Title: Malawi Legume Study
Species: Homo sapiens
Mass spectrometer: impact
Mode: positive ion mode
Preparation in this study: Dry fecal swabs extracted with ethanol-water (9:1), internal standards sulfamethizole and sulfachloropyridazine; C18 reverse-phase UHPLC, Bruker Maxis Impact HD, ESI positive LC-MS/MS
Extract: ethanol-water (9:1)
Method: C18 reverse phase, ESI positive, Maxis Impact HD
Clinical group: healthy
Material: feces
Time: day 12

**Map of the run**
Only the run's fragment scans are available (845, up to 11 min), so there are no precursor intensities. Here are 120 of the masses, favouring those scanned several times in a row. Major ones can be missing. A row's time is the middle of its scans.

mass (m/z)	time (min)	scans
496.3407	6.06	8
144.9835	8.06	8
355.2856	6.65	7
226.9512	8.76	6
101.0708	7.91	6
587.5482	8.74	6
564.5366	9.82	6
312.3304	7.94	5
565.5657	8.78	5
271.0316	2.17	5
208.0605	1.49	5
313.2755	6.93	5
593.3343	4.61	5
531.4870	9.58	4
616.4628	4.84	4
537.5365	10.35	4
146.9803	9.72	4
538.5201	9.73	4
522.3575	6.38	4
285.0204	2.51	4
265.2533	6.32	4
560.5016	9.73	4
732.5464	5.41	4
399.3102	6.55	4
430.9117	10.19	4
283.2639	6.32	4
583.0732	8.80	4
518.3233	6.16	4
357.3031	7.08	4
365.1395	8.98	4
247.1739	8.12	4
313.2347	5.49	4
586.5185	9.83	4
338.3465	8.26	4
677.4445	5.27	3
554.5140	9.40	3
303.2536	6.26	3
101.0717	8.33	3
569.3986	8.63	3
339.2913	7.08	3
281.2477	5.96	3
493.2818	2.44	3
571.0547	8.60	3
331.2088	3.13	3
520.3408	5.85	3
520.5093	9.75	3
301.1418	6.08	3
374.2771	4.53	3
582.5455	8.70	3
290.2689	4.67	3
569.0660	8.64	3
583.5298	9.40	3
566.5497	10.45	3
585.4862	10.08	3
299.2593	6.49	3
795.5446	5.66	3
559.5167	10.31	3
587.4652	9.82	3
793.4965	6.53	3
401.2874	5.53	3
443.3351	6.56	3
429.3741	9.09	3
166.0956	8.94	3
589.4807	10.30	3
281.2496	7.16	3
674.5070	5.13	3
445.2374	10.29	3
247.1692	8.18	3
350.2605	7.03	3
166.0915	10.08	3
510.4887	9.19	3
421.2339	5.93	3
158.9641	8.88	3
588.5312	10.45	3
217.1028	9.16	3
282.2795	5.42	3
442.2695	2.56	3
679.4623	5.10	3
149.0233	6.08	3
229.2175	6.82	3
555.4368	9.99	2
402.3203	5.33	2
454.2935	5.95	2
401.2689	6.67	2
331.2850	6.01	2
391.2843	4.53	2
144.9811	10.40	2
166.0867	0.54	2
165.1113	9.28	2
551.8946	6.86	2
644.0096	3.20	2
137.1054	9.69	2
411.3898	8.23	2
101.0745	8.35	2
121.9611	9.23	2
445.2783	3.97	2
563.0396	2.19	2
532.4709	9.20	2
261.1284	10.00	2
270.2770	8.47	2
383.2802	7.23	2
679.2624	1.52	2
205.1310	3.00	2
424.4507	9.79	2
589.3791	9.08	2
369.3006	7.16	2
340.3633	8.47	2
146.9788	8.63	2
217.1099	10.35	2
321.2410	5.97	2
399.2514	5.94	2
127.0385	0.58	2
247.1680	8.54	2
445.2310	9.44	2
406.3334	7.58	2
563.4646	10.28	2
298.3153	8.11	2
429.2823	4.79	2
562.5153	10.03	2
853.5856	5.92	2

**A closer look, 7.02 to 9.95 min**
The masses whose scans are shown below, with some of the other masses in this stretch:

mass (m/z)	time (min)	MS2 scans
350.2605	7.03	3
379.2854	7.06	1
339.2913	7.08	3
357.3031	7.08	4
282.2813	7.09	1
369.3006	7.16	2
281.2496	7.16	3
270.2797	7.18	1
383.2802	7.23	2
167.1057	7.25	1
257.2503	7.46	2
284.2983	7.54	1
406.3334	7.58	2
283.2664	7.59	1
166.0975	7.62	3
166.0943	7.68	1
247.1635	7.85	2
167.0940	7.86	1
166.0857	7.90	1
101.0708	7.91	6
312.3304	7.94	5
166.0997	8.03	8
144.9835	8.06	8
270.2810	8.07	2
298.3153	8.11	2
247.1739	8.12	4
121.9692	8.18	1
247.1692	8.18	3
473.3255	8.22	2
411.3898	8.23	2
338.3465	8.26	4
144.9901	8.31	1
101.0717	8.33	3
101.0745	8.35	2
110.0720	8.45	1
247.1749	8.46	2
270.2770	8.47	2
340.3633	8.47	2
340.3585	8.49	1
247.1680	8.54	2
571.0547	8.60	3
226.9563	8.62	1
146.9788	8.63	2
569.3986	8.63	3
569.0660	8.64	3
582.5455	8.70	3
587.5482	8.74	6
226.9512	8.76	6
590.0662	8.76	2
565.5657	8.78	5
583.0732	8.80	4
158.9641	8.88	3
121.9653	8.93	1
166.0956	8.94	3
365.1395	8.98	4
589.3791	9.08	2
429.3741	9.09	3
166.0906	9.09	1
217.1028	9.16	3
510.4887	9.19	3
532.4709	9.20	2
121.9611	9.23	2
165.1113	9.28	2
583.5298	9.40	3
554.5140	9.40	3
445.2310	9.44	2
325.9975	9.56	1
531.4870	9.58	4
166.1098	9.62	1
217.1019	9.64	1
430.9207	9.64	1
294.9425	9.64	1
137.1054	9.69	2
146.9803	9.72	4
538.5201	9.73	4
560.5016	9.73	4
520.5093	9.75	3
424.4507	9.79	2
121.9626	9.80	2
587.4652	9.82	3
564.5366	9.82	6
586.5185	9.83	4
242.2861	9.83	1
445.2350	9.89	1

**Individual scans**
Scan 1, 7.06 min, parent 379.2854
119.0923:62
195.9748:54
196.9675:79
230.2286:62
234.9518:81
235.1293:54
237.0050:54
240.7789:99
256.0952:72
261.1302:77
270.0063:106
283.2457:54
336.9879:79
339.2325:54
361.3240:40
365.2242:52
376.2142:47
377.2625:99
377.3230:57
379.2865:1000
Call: Tentative composition C23H39O4+. A better scan would help confirm this.

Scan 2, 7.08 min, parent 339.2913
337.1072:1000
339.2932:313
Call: The ion is C21H39O3+. A better scan would help confirm this. Much of the strong signal is not assigned to this ion.

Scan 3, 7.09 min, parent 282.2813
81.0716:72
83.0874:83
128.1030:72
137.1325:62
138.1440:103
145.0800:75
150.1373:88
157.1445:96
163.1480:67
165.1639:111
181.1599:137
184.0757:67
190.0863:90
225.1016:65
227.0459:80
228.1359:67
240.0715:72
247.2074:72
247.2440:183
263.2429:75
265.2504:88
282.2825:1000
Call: Neutral losses: H2O + NH3 to 247.2440. By mass alone: 165.1639 C12H21+, 137.1325 C10H17+. No formula scored well. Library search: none.

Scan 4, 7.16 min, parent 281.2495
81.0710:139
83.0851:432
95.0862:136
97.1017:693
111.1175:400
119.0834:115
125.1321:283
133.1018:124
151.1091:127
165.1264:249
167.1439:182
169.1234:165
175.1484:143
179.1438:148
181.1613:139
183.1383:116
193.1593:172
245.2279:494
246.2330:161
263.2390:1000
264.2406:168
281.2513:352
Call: Tentatively the lipid FA 18:2 (C18H32O2, [M+H]+). Confidence 0.54.
Fragment ions:
- 81.0710 = C6H9+
- 83.0851 = C6H11+
- 95.0862 = C7H11+
- 97.1017 = C7H13+
- 111.1175 = C8H15+
- 125.1321 = C9H17+
- 133.1018 = C10H13+
- 165.1264 = C11H17O+
- 167.1439 = C11H19O+
- 169.1234 = C10H17O2+
- 179.1438 = C12H19O+
- 183.1383 = C11H19O2+
- 193.1593 = C13H21O+
- 245.2279 = C18H29+
- 263.2390 = C18H31O+

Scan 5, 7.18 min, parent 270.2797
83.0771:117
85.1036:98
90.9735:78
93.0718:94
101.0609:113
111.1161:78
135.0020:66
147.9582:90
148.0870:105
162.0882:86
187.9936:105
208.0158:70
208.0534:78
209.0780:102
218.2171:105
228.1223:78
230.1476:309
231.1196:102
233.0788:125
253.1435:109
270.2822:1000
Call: By mass alone: 111.1161 C8H15+. No formula scored well. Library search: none.

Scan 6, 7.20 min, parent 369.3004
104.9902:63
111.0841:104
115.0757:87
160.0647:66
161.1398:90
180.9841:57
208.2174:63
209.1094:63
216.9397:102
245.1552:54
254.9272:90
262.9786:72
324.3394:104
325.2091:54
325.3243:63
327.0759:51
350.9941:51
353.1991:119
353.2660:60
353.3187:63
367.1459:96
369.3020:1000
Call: Tentative composition C22H41O4+. A better scan would help confirm this.

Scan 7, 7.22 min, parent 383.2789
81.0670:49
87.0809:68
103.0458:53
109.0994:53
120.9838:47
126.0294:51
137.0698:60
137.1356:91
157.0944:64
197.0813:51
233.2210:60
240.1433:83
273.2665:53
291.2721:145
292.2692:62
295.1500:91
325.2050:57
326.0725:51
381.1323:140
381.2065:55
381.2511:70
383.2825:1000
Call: Tentative composition C22H39O5+. A better scan would help confirm this.

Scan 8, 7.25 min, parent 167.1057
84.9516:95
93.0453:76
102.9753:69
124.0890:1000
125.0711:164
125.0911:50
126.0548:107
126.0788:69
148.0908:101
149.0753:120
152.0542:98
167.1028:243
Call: Candidate ion formulas, none certain: C10H15O2+, score 0.09. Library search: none.

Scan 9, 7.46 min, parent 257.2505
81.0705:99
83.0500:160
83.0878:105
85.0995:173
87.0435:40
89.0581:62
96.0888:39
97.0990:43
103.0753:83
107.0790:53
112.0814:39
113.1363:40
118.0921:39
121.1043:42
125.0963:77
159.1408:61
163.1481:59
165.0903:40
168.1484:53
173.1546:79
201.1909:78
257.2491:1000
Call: By mass alone: 173.1546 C10H21O2+. No formula scored well. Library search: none.

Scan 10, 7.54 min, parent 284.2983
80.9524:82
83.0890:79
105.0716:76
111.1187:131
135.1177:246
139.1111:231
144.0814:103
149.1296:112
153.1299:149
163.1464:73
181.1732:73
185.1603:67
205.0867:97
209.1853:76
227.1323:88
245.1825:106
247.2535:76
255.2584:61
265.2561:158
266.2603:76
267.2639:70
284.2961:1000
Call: No formula scored well. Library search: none.

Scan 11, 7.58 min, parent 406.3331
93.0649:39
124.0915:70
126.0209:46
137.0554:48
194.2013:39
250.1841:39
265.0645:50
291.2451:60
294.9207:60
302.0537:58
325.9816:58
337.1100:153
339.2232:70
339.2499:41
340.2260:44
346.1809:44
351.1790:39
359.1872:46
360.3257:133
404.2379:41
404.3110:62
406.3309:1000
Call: Tentative composition C25H44NO3+.

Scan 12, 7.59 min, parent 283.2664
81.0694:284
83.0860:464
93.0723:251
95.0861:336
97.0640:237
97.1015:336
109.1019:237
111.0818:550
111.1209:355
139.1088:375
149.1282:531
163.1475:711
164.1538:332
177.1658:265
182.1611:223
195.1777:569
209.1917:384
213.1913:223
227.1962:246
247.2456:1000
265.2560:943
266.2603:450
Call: Neutral losses: H2O to 265.2560, 2 H2O to 247.2456. By mass alone: 111.0818 C7H11O+, 83.0860 C6H11+. No formula scored well. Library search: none.

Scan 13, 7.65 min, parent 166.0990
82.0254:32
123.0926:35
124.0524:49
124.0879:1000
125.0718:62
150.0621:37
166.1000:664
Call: Neutral losses: C2H2O to 124.0879. By mass alone: 125.0718 C6H9N2O+. Candidate ion formulas, none certain: C8H12N3O+, score 0.14. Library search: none.

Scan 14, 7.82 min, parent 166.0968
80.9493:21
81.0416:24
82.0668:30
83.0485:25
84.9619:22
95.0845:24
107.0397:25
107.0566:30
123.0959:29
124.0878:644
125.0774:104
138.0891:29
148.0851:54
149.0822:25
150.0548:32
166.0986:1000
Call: C8H12N3O+; most likely C8H11N3O as [M+H]+. No structure assigned. Confidence 0.85. Likely class: Organonitrogen compounds. A better scan would help confirm this.
Fragment ions:
- 124.0878 = C6H10N3+
- 166.0986 = precursor
Structure candidates for C8H11N3O [M+H]+, most likely first:
- N-(2,5-dimethylpyrimidin-4-yl)acetamide, CC(=O)Nc1nc(C)ncc1C (in silico): 6%
- N-(2,6-dimethylpyrimidin-4-yl)acetamide, CC(=O)Nc1cc(C)nc(C)n1 (in silico): 5%
- N-(4,6-dimethylpyrimidin-2-yl)acetamide, CC(=O)Nc1nc(C)cc(C)n1: 5%
- not listed: 84%

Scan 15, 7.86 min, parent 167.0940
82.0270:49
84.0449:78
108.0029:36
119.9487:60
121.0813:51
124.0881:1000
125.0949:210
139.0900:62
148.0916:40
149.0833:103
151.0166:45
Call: Neutral losses: H2O to 149.0833, HNCO to 124.0881. Candidate ion formulas, none certain: C7H11N4O+, score 0.52. If right, neutral C7H10N4O, [M+H]+. Under C7H11N4O+: assigned product ions: 149.0833 C7H9N4+, 124.0881 C6H10N3+, 84.0449 C4H6NO+. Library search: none.

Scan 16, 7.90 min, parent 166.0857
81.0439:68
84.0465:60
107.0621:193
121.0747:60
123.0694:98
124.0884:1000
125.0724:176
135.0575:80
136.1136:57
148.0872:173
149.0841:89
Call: Tentative composition C9H12NO2+. A better scan would help confirm this. Confidence 0.64.

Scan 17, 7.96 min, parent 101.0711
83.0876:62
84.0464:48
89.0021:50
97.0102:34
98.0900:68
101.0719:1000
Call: C4H9N2O+; most likely C4H8N2O as [M+H]+. No structure assigned.

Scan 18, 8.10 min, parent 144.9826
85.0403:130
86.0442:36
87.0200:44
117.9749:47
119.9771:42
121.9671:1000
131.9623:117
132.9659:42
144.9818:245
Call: Reads as inorganic or metal-containing ion. Confidence 0.80.

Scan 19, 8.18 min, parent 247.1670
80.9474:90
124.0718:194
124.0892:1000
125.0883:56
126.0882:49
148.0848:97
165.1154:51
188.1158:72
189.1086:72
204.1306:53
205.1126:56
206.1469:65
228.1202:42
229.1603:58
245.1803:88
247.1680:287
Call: Tentative composition C12H19N6+. A better scan would help confirm this. Much of the strong signal is not assigned to this ion.

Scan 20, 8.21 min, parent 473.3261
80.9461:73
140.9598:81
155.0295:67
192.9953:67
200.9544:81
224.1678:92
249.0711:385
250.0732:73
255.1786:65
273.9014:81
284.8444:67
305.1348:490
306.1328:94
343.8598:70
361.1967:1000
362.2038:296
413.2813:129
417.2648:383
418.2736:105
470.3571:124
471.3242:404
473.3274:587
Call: Tentative composition C29H45O5+. Much of the strong signal is not assigned to this ion.

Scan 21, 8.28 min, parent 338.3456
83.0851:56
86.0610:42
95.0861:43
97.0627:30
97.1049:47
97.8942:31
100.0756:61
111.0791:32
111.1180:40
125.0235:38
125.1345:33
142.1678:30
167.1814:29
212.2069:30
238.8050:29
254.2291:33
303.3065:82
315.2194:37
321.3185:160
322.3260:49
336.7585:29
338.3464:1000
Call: Neutral losses: NH3 to 321.3185, H2O + NH3 to 303.3065. By mass alone: 111.1180 C8H15+, 95.0861 C7H11+, 86.0610 C4H8NO+, 83.0851 C6H11+. No formula scored well. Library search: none.

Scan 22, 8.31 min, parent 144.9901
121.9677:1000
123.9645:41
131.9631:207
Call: Reads as inorganic or metal-containing ion. Confidence 0.80.

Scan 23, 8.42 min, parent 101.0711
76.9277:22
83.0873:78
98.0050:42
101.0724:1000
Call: C4H9N2O+; most likely C4H8N2O as [M+H]+. No structure assigned.

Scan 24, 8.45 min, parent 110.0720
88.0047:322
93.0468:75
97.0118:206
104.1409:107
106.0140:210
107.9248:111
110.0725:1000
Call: C5H8N3+; most likely C5H7N3 as [M+H]+. No structure assigned.

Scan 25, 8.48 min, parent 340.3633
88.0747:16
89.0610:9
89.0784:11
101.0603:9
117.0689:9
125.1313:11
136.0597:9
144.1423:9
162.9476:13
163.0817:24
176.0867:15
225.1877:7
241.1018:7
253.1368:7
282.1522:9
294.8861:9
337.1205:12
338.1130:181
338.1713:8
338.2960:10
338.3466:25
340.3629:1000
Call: By mass alone: 125.1313 C9H17+, 88.0747 C4H10NO+. No formula scored well. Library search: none.

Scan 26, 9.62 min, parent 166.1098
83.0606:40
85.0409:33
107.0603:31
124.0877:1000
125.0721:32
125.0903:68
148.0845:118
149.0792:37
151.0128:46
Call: No formula scored well. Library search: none.

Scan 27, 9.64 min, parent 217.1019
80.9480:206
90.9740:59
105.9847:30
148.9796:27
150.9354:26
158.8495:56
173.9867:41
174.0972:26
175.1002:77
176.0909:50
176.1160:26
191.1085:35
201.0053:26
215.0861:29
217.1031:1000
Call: Reads as inorganic or metal-containing ion. A better scan would help confirm this. Confidence 0.67.

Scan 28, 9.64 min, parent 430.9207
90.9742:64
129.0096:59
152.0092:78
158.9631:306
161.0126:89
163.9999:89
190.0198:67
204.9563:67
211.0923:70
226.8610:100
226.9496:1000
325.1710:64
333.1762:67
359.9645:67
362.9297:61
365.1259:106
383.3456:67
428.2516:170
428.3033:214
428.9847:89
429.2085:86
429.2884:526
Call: Reads as inorganic or metal-containing ion. A better scan would help confirm this. Confidence 0.55.

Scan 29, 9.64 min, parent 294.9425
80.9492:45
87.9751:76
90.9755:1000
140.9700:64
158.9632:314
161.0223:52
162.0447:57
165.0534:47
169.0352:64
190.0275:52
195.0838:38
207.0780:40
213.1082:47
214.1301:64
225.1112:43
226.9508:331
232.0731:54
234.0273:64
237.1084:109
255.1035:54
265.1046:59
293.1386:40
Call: Reads as inorganic or metal-containing ion. Confidence 0.80.

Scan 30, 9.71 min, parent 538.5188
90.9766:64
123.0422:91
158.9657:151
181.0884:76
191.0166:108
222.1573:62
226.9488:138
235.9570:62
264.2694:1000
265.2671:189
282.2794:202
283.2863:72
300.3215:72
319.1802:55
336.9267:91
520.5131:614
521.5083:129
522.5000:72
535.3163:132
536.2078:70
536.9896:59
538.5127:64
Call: Cer 18:1;O2/16:0, C34H67NO3, [M+H]+; ceramide by its class-specific fragments. Double-bond positions are not determined.
Fragment ions:
- 264.2694 = C18H34N+
- 282.2794 = C18H36NO+
- 520.5131 = C34H66NO2+

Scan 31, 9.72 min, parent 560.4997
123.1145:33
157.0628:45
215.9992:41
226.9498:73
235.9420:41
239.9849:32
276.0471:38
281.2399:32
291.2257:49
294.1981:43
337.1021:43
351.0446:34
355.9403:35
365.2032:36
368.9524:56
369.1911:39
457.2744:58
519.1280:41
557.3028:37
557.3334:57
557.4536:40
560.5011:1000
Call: Elutes with scan 30, and together they fit one molecule, C34H67NO3, as [M+H]+ there and [M+Na]+ here. Going by this scan only: Tentative composition C36H66NO3+. A better scan would help confirm this.

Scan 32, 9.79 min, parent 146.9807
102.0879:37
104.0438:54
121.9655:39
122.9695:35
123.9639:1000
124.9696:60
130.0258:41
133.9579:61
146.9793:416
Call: Reads as inorganic or metal-containing ion. Confidence 0.80.

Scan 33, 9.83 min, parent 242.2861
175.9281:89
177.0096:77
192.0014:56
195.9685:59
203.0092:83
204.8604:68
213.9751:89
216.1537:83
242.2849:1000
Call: Tentative composition C16H36N+. A better scan would help confirm this.

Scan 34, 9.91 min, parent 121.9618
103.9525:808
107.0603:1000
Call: Reads as inorganic or metal-containing ion. A better scan would help confirm this. Confidence 0.59.

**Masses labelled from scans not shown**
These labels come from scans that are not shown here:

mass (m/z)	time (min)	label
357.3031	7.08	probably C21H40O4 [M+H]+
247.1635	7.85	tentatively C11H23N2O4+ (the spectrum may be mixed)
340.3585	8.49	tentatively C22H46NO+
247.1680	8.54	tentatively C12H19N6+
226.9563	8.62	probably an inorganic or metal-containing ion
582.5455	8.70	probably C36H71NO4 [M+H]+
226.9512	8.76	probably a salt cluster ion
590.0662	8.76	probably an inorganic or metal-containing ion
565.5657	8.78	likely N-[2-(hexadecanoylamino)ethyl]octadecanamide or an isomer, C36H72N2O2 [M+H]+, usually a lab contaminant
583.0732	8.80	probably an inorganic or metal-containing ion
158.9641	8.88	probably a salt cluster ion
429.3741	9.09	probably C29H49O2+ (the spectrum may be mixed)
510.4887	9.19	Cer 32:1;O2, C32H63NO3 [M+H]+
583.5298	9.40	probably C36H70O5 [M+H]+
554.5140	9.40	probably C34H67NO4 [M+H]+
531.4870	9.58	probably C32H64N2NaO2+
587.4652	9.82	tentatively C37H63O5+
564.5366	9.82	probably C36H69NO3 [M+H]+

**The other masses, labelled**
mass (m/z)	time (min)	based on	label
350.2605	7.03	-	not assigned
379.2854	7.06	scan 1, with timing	tentatively C23H39O4+, though it may just be [M+Na]+ of the molecule that gives 357.3031 (C21H40O4)
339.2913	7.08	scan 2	probably C21H39O3+ (the spectrum may be mixed)
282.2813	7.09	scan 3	not assigned
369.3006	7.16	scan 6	tentatively C22H41O4+
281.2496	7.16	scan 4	tentatively FA 18:2, C18H32O2 [M+H]+
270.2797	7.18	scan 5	not assigned
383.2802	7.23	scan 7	tentatively C22H39O5+
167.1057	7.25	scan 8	not assigned
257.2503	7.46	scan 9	not assigned
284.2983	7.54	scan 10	not assigned
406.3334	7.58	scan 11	tentatively C25H44NO3+
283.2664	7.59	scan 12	not assigned
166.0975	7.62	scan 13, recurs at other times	not assigned (perhaps background, or a peak's tail)
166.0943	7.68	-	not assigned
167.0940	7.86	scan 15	not assigned
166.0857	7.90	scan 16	tentatively C9H12NO2+
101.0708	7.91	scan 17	probably C4H8N2O [M+H]+
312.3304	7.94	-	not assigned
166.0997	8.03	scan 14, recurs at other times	probably C8H11N3O [M+H]+ (perhaps background, or a peak's tail)
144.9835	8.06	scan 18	probably an inorganic or metal-containing ion
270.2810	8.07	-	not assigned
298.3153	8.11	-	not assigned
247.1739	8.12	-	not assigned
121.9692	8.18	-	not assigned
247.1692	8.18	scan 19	tentatively C12H19N6+ (the spectrum may be mixed)
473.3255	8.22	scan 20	tentatively C29H45O5+ (the spectrum may be mixed)
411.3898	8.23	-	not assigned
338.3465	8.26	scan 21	not assigned
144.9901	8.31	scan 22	probably an inorganic or metal-containing ion
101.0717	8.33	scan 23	probably C4H8N2O [M+H]+
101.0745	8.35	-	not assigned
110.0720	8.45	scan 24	probably C5H7N3 [M+H]+
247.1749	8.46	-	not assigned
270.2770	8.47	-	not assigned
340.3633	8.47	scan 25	not assigned
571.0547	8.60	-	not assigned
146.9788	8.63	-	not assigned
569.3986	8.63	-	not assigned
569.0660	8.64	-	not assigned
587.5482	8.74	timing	probably [M+Na]+ of the molecule that gives 565.5657 (likely N-[2-(hexadecanoylamino)ethyl]octadecanamide or an isomer), usually a lab contaminant
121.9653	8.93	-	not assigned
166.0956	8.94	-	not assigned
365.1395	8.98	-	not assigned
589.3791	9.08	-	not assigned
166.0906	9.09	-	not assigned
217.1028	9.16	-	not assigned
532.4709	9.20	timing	probably [M+Na]+ of the molecule that gives 510.4887 (Cer 32:1;O2)
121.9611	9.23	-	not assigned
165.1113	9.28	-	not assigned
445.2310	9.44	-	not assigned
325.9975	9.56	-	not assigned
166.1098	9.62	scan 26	not assigned
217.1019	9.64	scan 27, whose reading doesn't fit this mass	not assigned
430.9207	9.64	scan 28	probably an inorganic or metal-containing ion
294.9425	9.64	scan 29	probably an inorganic or metal-containing ion
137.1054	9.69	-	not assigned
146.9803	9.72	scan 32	probably an inorganic or metal-containing ion
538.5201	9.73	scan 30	Cer 18:1;O2/16:0, C34H67NO3 [M+H]+
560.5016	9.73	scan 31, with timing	tentatively C36H66NO3+, though it may just be [M+Na]+ of the molecule that gives 538.5201 (Cer 18:1;O2/16:0)
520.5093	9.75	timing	probably [M+H-H2O]+ of the molecule that gives 538.5201 (Cer 18:1;O2/16:0)
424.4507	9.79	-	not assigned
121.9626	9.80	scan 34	probably an inorganic or metal-containing ion
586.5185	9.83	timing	probably [M+Na]+ of the molecule that gives 564.5366 (C36H69NO3)
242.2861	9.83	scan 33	tentatively C16H36N+
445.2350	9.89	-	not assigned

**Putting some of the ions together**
- At 8.78 min, 2 masses probably come from one molecule, likely N-[2-(hexadecanoylamino)ethyl]octadecanamide or an isomer (C36H72N2O2), usually a lab contaminant: 565.5657 [M+H]+ and 587.5482 [M+Na]+.
- At 9.19 min, 2 masses probably come from one molecule, Cer 32:1;O2 (C32H63NO3): 510.4887 [M+H]+ and 532.4709 [M+Na]+.
- At 9.73 min, 2 masses probably come from one molecule, Cer 18:1;O2/16:0 (C34H67NO3): 538.5201 [M+H]+ and 520.5093 [M+H-H2O]+.
- At 9.82 min, 2 masses probably come from one molecule, C36H69NO3: 564.5366 [M+H]+ and 586.5185 [M+Na]+.